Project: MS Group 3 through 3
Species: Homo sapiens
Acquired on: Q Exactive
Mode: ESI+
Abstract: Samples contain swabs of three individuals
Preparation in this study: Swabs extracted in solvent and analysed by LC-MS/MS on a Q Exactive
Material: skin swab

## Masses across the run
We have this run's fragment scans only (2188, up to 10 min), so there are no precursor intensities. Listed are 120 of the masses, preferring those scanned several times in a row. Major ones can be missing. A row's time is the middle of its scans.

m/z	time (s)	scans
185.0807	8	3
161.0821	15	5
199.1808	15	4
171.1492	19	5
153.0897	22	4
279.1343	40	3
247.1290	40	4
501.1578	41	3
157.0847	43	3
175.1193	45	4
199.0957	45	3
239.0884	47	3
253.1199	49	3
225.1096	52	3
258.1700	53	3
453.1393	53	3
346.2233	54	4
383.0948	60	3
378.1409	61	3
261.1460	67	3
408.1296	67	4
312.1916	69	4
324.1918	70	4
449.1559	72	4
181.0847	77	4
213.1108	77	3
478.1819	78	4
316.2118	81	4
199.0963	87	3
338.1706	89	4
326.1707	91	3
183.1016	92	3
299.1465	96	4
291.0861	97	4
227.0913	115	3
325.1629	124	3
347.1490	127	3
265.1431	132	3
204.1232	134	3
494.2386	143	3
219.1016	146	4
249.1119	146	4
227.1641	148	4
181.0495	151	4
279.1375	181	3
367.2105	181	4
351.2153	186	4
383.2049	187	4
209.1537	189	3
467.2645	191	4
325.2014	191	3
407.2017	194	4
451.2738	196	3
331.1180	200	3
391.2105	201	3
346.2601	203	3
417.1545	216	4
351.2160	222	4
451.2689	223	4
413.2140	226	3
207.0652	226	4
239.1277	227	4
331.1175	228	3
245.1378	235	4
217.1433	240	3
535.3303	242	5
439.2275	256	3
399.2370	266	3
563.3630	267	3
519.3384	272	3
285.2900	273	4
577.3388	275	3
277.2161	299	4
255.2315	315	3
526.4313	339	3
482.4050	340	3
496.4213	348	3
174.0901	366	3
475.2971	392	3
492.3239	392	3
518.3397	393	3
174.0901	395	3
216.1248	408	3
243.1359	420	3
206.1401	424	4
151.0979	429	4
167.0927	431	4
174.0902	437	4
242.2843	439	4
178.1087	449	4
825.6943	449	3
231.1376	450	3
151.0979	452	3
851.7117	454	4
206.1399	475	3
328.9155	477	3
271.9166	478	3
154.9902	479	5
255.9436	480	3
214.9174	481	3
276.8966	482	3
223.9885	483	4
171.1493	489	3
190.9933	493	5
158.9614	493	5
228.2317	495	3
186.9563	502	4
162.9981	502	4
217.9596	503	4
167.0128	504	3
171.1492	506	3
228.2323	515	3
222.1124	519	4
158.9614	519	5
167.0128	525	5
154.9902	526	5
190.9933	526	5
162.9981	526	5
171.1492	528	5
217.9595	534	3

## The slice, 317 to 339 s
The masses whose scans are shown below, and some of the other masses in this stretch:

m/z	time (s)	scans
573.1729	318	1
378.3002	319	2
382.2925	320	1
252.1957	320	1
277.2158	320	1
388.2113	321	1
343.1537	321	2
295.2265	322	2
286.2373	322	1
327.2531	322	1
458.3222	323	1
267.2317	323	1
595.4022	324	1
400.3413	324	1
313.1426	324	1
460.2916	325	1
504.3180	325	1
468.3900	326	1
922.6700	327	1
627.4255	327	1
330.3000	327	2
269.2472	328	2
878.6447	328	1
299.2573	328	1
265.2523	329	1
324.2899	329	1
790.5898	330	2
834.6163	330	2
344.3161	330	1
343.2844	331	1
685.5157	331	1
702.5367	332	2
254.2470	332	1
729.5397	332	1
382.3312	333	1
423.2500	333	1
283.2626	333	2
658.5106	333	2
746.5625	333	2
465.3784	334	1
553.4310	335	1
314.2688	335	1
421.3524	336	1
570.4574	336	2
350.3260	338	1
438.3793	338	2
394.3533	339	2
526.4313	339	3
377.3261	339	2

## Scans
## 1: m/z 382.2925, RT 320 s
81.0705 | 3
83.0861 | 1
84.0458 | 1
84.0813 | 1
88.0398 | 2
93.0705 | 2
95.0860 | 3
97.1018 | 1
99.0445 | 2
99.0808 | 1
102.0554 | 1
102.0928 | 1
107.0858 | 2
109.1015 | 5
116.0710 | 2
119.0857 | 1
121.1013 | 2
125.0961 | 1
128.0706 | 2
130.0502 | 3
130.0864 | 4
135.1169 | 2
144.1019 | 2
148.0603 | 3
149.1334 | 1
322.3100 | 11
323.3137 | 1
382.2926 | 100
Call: Fragments with one fitting formula: 144.1019 C7H14NO2+, 135.1169 C10H15+, 130.0864 C6H12NO2+, 130.0502 C5H8NO3+, 128.0706 C6H10NO2+, 119.0857 C9H11+, 116.0710 C5H10NO2+, 109.1015 C8H13+, 107.0858 C8H11+, 102.0554 C4H8NO2+, 99.0808 C6H11O+, 99.0445 C5H7O2+, 97.1018 C7H13+, 95.0860 C7H11+, 93.0705 C7H9+, 88.0398 C3H6NO2+, 84.0813 C5H10N+, 83.0861 C6H11+, 81.0705 C6H9+. Formula: undetermined. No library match.

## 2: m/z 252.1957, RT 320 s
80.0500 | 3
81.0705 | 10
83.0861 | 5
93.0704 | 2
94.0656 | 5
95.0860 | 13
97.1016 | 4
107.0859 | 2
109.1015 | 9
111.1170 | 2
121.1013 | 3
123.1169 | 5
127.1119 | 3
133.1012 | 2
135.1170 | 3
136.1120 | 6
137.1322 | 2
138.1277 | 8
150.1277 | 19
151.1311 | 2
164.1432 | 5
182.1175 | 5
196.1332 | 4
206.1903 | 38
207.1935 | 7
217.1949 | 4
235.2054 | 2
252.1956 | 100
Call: Composition C15H26NO2+; not identified further.
Peak formulas, by exact mass:
  m/z 80.0500 C5H6N+
  m/z 81.0705 C6H9+
  m/z 83.0861 C6H11+
  m/z 93.0704 C7H9+
  m/z 94.0656 C6H8N+
  m/z 95.0860 C7H11+
  m/z 97.1016 C7H13+
  m/z 107.0859 C8H11+
  m/z 109.1015 C8H13+
  m/z 111.1170 C8H15+
  m/z 123.1169 C9H15+
  m/z 127.1119 C8H15O+
  m/z 133.1012 C10H13+
  m/z 135.1170 C10H15+
  m/z 136.1120 C9H14N+
  m/z 137.1322 C10H17+
  m/z 138.1277 C9H16N+
  m/z 150.1277 C10H16N+
  m/z 164.1432 C11H18N+ loss of C4H8O2
  m/z 182.1175 C10H16NO2+ loss of C5H10
  m/z 196.1332 C11H18NO2+ loss of C4H8
  m/z 206.1903 C14H24N+ loss of CH2O2
  m/z 252.1956 precursor

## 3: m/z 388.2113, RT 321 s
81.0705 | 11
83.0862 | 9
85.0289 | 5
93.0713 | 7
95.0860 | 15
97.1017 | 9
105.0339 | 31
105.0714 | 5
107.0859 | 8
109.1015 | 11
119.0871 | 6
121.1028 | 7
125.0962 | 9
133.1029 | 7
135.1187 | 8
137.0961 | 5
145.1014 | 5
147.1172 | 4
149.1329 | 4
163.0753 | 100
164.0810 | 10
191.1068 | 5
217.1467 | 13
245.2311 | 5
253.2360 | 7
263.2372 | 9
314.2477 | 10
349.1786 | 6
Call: Composition C22H30NO5+; not identified further.
Peak formulas, by exact mass:
  m/z 81.0705 C6H9+
  m/z 83.0862 C6H11+
  m/z 85.0289 C4H5O2+
  m/z 95.0860 C7H11+
  m/z 97.1017 C7H13+
  m/z 105.0339 C7H5O+
  m/z 107.0859 C8H11+
  m/z 109.1015 C8H13+
  m/z 137.0961 C9H13O+
  m/z 145.1014 C11H13+
  m/z 147.1172 C11H15+
  m/z 149.1329 C11H17+
  m/z 163.0753 C10H11O2+
  m/z 191.1068 C12H15O2+
  m/z 217.1467 C14H19NO+•

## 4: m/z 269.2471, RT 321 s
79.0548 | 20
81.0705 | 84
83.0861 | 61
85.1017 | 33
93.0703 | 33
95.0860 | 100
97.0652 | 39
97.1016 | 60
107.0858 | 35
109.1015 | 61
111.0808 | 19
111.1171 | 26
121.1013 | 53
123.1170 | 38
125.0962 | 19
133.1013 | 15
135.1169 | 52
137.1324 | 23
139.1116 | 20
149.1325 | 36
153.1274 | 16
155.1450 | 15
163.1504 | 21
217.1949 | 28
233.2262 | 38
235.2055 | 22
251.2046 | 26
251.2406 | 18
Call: Likely formula C17H32O2 ([M+H]+, ion C17H33O2+).
Peak formulas, by exact mass:
  m/z 79.0548 C6H7+
  m/z 81.0705 C6H9+
  m/z 83.0861 C6H11+
  m/z 85.1017 C6H13+
  m/z 93.0703 C7H9+
  m/z 95.0860 C7H11+
  m/z 97.0652 C6H9O+
  m/z 97.1016 C7H13+
  m/z 107.0858 C8H11+
  m/z 109.1015 C8H13+
  m/z 111.0808 C7H11O+
  m/z 111.1171 C8H15+
  m/z 123.1170 C9H15+
  m/z 133.1013 C10H13+
  m/z 135.1169 C10H15+
  m/z 137.1324 C10H17+
  m/z 139.1116 C9H15O+
  m/z 153.1274 C10H17O+
  m/z 217.1949 C16H25+
  m/z 233.2262 C17H29+ loss of 2 H2O
  m/z 235.2055 C16H27O+

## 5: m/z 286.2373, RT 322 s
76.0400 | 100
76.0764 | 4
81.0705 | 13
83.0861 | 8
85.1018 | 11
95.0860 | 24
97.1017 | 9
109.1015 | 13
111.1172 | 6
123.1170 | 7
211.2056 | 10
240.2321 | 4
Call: Tentative: Gly-C14:0 (C16H31NO3, [M+H]+), C(NC(=O)CCCCCCCCCCCCC)C(=O)O, or a close isomer. Chain, branch and double-bond positions are not determined.
Peak formulas, by exact mass:
  m/z 76.0400 C2H6NO2+
  m/z 81.0705 C6H9+
  m/z 85.1018 C6H13+
  m/z 95.0860 C7H11+
  m/z 97.1017 C7H13+
  m/z 109.1015 C8H13+
  m/z 123.1170 C9H15+
  m/z 211.2056 C14H27O+ loss of C2H5NO2

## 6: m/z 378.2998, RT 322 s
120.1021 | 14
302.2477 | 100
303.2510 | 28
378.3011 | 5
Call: Composition C23H40NO3+; not identified further.
Peak formulas, by exact mass:
  m/z 120.1021 C5H14NO2+
  m/z 302.2477 C20H32NO+ loss of C3H8O2
  m/z 378.3011 precursor

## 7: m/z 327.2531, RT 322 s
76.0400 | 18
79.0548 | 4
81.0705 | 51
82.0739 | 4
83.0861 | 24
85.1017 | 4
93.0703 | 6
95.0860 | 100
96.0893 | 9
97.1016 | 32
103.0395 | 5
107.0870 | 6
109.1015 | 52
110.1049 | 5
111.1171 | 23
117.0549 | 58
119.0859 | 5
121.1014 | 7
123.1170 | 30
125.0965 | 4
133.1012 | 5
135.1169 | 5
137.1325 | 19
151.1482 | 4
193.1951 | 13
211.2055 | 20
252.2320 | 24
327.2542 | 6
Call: Composition C19H35O4+; not identified further.
Peak formulas, by exact mass:
  m/z 79.0548 C6H7+
  m/z 81.0705 C6H9+
  m/z 83.0861 C6H11+
  m/z 85.1017 C6H13+
  m/z 93.0703 C7H9+
  m/z 95.0860 C7H11+
  m/z 97.1016 C7H13+
  m/z 103.0395 C4H7O3+
  m/z 109.1015 C8H13+
  m/z 111.1171 C8H15+
  m/z 117.0549 C5H9O3+
  m/z 119.0859 C9H11+
  m/z 123.1170 C9H15+
  m/z 133.1012 C10H13+
  m/z 135.1169 C10H15+
  m/z 137.1325 C10H17+
  m/z 151.1482 C11H19+
  m/z 193.1951 C14H25+
  m/z 211.2055 C14H27O+
  m/z 327.2542 precursor

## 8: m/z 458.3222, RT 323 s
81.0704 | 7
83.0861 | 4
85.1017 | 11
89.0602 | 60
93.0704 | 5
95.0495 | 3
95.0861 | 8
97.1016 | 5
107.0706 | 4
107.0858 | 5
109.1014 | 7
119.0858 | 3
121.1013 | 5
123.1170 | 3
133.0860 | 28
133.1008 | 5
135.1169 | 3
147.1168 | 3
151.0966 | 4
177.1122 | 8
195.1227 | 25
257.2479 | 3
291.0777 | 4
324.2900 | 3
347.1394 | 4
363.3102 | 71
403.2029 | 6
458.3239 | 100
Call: Fragments with one fitting formula: 133.1008 C10H13+, 133.0860 C6H13O3+, 109.1014 C8H13+, 107.0858 C8H11+, 107.0706 C4H11O3+, 97.1016 C7H13+, 95.0861 C7H11+, 93.0704 C7H9+, 89.0602 C4H9O2+, 85.1017 C6H13+, 83.0861 C6H11+, 81.0704 C6H9+. Ranked ion formulas (unconfirmed): C23H44N3O6+ 0.39. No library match.

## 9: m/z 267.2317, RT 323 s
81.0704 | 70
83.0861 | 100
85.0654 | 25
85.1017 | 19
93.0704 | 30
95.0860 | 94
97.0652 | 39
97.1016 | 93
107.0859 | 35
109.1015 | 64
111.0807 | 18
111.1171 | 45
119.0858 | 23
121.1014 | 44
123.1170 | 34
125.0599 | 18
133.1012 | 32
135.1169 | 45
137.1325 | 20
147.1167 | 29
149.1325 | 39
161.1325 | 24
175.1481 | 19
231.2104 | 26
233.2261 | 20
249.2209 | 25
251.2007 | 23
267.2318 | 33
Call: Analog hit: Lactobacillic acid | CCCCCCC1CC1CCCCCCCCCC(=O)O | [M+H]+ | delta -30.0470 | -C2H6. 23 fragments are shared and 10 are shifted. Likely C17H30O2, observed as [M+H]+. The link is tentative.
Peak formulas, by exact mass:
  m/z 81.0704 C6H9+
  m/z 83.0861 C6H11+
  m/z 85.0654 C5H9O+
  m/z 85.1017 C6H13+
  m/z 93.0704 C7H9+
  m/z 95.0860 C7H11+
  m/z 97.0652 C6H9O+
  m/z 97.1016 C7H13+
  m/z 107.0859 C8H11+
  m/z 109.1015 C8H13+
  m/z 111.0807 C7H11O+
  m/z 111.1171 C8H15+
  m/z 119.0858 C9H11+
  m/z 123.1170 C9H15+
  m/z 133.1012 C10H13+
  m/z 135.1169 C10H15+
  m/z 137.1325 C10H17+
  m/z 149.1325 C11H17+
  m/z 231.2104 C17H27+ loss of 2 H2O
  m/z 249.2209 C17H29O+ loss of H2O
  m/z 267.2318 precursor

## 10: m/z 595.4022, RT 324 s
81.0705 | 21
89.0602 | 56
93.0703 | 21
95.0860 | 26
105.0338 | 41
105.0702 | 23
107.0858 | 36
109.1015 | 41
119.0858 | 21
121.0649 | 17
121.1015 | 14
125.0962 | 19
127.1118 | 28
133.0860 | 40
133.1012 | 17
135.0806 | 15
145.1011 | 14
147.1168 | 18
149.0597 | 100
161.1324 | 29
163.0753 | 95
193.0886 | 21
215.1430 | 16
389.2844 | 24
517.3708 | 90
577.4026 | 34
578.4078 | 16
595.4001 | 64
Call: Fragments with one fitting formula: 161.1324 C12H17+, 147.1168 C11H15+, 145.1011 C11H13+, 133.1012 C10H13+, 133.0860 C6H13O3+, 127.1118 C8H15O+, 121.0649 C8H9O+, 119.0858 C9H11+, 109.1015 C8H13+, 107.0858 C8H11+, 105.0702 C8H9+, 95.0860 C7H11+, 93.0703 C7H9+, 89.0602 C4H9O2+, 81.0705 C6H9+. Formula: undetermined. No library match.

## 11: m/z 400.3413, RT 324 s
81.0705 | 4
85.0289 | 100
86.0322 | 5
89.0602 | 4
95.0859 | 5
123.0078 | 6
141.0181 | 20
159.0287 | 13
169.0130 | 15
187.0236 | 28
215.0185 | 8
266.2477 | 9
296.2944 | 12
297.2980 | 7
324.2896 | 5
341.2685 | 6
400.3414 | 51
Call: acylcarnitine; CAR 16:0; C23H45NO4; [M+H]+.
Peak formulas, by exact mass:
  m/z 81.0705 C6H9+
  m/z 85.0289 C4H5O2+
  m/z 95.0859 C7H11+
  m/z 266.2477 C17H32NO+
  m/z 296.2944 C19H38NO+
  m/z 324.2896 C20H38NO2+ loss of C3H8O2
  m/z 341.2685 C20H37O4+ loss of C3H9N
  m/z 400.3414 precursor

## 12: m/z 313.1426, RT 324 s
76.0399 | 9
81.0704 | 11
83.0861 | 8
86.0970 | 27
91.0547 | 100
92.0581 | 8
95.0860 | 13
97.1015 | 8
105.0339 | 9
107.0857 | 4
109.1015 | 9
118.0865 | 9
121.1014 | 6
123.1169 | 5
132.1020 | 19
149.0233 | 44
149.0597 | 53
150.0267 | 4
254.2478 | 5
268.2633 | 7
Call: Fragments with one fitting formula: 132.1020 C6H14NO2+, 118.0865 C5H12NO2+, 109.1015 C8H13+, 97.1015 C7H13+, 95.0860 C7H11+, 91.0547 C7H7+, 86.0970 C5H12N+, 83.0861 C6H11+, 81.0704 C6H9+, 76.0399 C2H6NO2+. Ranked ion formulas (unconfirmed): C14H22ClN4O2+ 0.09. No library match.

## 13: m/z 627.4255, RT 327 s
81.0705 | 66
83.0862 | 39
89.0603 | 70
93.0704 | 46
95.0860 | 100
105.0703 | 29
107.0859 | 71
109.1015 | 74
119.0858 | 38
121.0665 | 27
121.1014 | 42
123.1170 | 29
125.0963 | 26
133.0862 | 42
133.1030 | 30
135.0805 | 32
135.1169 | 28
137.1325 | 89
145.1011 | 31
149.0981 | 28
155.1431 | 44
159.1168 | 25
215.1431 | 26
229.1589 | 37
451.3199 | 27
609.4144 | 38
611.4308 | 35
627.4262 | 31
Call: Tentative composition C38H59O7+.
Peak formulas, by exact mass:
  m/z 81.0705 C6H9+
  m/z 83.0862 C6H11+
  m/z 93.0704 C7H9+
  m/z 95.0860 C7H11+
  m/z 105.0703 C8H9+
  m/z 107.0859 C8H11+
  m/z 109.1015 C8H13+
  m/z 119.0858 C9H11+
  m/z 123.1170 C9H15+
  m/z 135.1169 C10H15+
  m/z 137.1325 C10H17+
  m/z 145.1011 C11H13+
  m/z 155.1431 C10H19O+
  m/z 159.1168 C12H15+
  m/z 215.1431 C15H19O+
  m/z 229.1589 C16H21O+
  m/z 451.3199 C30H43O3+
  m/z 609.4144 C38H57O6+ loss of H2O
  m/z 627.4262 precursor

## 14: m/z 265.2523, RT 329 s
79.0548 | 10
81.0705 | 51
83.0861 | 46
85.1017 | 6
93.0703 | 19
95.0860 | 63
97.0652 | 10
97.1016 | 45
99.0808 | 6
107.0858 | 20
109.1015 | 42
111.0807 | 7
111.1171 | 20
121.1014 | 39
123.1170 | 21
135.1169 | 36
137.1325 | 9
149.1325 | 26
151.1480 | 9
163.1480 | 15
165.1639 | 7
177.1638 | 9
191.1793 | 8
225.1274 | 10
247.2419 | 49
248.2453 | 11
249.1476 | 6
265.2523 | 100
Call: Composition C18H33O+; not identified further.
Peak formulas, by exact mass:
  m/z 79.0548 C6H7+
  m/z 81.0705 C6H9+
  m/z 83.0861 C6H11+
  m/z 85.1017 C6H13+
  m/z 93.0703 C7H9+
  m/z 95.0860 C7H11+
  m/z 97.0652 C6H9O+
  m/z 97.1016 C7H13+
  m/z 99.0808 C6H11O+
  m/z 107.0858 C8H11+
  m/z 109.1015 C8H13+
  m/z 111.0807 C7H11O+
  m/z 111.1171 C8H15+
  m/z 123.1170 C9H15+
  m/z 135.1169 C10H15+
  m/z 137.1325 C10H17+
  m/z 149.1325 C11H17+
  m/z 151.1480 C11H19+
  m/z 163.1480 C12H19+
  m/z 165.1639 C12H21+
  m/z 177.1638 C13H21+ loss of C5H12O
  m/z 191.1793 C14H23+ loss of C4H10O
  m/z 247.2419 C18H31+ loss of H2O
  m/z 265.2523 precursor

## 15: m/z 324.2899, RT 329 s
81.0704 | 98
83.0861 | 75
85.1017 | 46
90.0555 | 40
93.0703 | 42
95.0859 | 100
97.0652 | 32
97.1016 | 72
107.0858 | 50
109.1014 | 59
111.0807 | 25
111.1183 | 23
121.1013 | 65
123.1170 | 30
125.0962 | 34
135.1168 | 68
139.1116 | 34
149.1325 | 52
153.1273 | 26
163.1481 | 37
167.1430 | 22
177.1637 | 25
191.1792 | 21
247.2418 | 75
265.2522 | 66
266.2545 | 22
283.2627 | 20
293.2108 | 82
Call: Composition C20H38NO2+; not identified further.
Peak formulas, by exact mass:
  m/z 81.0704 C6H9+
  m/z 83.0861 C6H11+
  m/z 85.1017 C6H13+
  m/z 90.0555 C3H8NO2+
  m/z 93.0703 C7H9+
  m/z 95.0859 C7H11+
  m/z 97.0652 C6H9O+
  m/z 97.1016 C7H13+
  m/z 107.0858 C8H11+
  m/z 109.1014 C8H13+
  m/z 111.0807 C7H11O+
  m/z 123.1170 C9H15+
  m/z 135.1168 C10H15+
  m/z 139.1116 C9H15O+
  m/z 149.1325 C11H17+
  m/z 153.1273 C10H17O+
  m/z 163.1481 C12H19+
  m/z 167.1430 C11H19O+
  m/z 177.1637 C13H21+
  m/z 191.1792 C14H23+
  m/z 247.2418 C18H31+ loss of C2H7NO2
  m/z 265.2522 C18H33O+ loss of C2H5NO
  m/z 283.2627 C18H35O2+ loss of C2H3N

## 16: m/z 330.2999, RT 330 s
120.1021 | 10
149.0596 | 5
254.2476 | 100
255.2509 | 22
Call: Likely formula C19H39NO3 ([M+H]+, ion C19H40NO3+).
Peak formulas, by exact mass:
  m/z 120.1021 C5H14NO2+
  m/z 254.2476 C16H32NO+ loss of C3H8O2

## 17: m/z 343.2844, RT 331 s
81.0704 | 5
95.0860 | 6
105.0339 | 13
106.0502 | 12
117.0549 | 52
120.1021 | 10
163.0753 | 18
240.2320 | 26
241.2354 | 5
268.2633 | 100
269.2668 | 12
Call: Fragments with one fitting formula: 120.1021 C5H14NO2+, 117.0549 C5H9O3+, 106.0502 C3H8NO3+, 95.0860 C7H11+. Formula: undetermined. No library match.

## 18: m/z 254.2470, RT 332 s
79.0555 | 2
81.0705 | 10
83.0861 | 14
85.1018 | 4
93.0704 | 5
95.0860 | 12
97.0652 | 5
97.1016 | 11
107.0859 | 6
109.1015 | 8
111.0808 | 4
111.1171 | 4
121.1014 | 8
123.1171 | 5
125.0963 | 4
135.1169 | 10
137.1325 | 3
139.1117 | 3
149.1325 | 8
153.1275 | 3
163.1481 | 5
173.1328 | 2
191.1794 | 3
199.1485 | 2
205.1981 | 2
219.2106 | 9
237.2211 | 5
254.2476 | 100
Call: Composition C16H32NO+; not identified further.
Peak formulas, by exact mass:
  m/z 81.0705 C6H9+
  m/z 83.0861 C6H11+
  m/z 85.1018 C6H13+
  m/z 93.0704 C7H9+
  m/z 95.0860 C7H11+
  m/z 97.0652 C6H9O+
  m/z 97.1016 C7H13+
  m/z 107.0859 C8H11+
  m/z 109.1015 C8H13+
  m/z 111.0808 C7H11O+
  m/z 111.1171 C8H15+
  m/z 123.1171 C9H15+
  m/z 135.1169 C10H15+
  m/z 137.1325 C10H17+
  m/z 139.1117 C9H15O+
  m/z 153.1275 C10H17O+
  m/z 191.1794 C14H23+
  m/z 219.2106 C16H27+ loss of H2O + NH3
  m/z 237.2211 C16H29O+ loss of NH3
  m/z 254.2476 precursor

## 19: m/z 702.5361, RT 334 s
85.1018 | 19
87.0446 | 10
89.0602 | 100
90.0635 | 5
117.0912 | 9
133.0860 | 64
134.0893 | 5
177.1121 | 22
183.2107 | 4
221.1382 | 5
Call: Likely formula C35H72O12 ([M+NH4]+, ion C35H76NO12+). Likely class: Organooxygen compounds.
Peak formulas, by exact mass:
  m/z 85.1018 C6H13+
  m/z 87.0446 C4H7O2+
  m/z 89.0602 C4H9O2+
  m/z 117.0912 C6H13O2+
  m/z 133.0860 C6H13O3+
  m/z 177.1121 C8H17O4+
  m/z 183.2107 C13H27+
  m/z 221.1382 C10H21O5+

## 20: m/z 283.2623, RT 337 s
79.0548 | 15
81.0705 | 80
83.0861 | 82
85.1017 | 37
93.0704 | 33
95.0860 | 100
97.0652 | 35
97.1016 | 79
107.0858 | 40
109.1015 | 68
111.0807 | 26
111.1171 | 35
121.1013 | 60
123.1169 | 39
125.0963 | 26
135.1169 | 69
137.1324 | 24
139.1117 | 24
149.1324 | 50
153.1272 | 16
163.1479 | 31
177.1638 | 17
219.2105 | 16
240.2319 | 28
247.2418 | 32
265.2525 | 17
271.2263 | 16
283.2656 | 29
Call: Tentative: FA 18:1 (C18H34O2, [M+H]+).
Peak formulas, by exact mass:
  m/z 79.0548 C6H7+
  m/z 81.0705 C6H9+
  m/z 83.0861 C6H11+
  m/z 85.1017 C6H13+
  m/z 93.0704 C7H9+
  m/z 95.0860 C7H11+
  m/z 97.0652 C6H9O+
  m/z 97.1016 C7H13+
  m/z 107.0858 C8H11+
  m/z 109.1015 C8H13+
  m/z 111.0807 C7H11O+
  m/z 111.1171 C8H15+
  m/z 123.1169 C9H15+
  m/z 135.1169 C10H15+
  m/z 137.1324 C10H17+
  m/z 139.1117 C9H15O+
  m/z 149.1324 C11H17+
  m/z 219.2105 C16H27+
  m/z 247.2418 C18H31+ loss of 2 H2O
  m/z 265.2525 C18H33O+ loss of H2O
  m/z 283.2656 precursor

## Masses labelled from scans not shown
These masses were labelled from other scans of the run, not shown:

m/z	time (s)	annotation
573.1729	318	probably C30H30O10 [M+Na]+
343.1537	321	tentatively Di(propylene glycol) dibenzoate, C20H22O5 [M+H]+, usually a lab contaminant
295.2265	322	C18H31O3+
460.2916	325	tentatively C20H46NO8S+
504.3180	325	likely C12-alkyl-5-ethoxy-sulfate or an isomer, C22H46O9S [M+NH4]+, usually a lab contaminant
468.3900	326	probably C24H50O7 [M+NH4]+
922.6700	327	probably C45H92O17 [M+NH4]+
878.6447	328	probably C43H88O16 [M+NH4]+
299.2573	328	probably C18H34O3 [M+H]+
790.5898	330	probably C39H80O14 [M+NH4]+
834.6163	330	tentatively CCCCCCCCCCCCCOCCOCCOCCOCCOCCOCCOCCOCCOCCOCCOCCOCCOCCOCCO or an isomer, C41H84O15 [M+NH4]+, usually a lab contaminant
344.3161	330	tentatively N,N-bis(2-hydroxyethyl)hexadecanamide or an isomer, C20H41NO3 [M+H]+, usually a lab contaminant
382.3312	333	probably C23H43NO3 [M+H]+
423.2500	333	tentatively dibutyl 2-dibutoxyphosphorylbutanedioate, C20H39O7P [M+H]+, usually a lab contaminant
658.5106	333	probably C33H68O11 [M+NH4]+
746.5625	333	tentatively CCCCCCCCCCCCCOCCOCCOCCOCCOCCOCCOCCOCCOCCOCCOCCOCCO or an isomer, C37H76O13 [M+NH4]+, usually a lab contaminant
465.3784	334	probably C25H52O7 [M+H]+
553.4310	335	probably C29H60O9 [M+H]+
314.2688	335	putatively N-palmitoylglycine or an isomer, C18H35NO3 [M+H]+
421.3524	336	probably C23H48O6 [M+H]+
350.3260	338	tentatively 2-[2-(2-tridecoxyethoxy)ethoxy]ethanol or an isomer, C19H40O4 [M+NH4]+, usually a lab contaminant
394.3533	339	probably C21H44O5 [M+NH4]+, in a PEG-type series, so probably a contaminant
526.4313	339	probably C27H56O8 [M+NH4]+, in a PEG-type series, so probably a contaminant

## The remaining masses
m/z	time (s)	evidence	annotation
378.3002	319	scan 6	C23H40NO3+
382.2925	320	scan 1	not assigned
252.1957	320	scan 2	C15H26NO2+
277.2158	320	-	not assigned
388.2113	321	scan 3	C22H30NO5+
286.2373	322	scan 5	tentatively Gly-C14:0 or an isomer, C16H31NO3 [M+H]+
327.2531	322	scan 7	C19H35O4+
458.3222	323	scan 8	not assigned
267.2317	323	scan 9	probably C17H30O2 [M+H]+
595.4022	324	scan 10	not assigned
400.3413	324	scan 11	CAR 16:0, C23H45NO4 [M+H]+
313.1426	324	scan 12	not assigned
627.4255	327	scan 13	tentatively C38H59O7+
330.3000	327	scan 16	probably C19H39NO3 [M+H]+
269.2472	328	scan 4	probably C17H32O2 [M+H]+
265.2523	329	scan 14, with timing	probably [M+H-H2O]+ of the molecule that gives 283.2626 (tentatively FA 18:1 or an isomer)
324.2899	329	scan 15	C20H38NO2+
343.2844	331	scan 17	not assigned
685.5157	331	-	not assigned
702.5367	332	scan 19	probably C35H72O12 [M+NH4]+
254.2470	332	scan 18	C16H32NO+
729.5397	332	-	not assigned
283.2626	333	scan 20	tentatively FA 18:1 or an isomer, C18H34O2 [M+H]+
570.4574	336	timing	probably [M+NH4]+ of the molecule that gives 553.4310 (C29H60O9)
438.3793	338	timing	probably [M+NH4]+ of the molecule that gives 421.3524 (C23H48O6)
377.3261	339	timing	probably [M+H]+ of the molecule that gives 394.3533 (C21H44O5), in a PEG-type series, so probably a contaminant

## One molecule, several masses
- At 333 s, 2 masses probably come from one molecule, tentatively FA 18:1 or an isomer (C18H34O2): 283.2626 [M+H]+ and 265.2523 [M+H-H2O]+.
- At 335 s, 2 masses probably come from one molecule, C29H60O9: 553.4310 [M+H]+ and 570.4574 [M+NH4]+.
- At 336 s, 2 masses probably come from one molecule, C23H48O6: 421.3524 [M+H]+ and 438.3793 [M+NH4]+.
- At 339 s, 2 masses probably come from one molecule, C21H44O5, in a PEG-type series, so probably a contaminant: 394.3533 [M+NH4]+ and 377.3261 [M+H]+.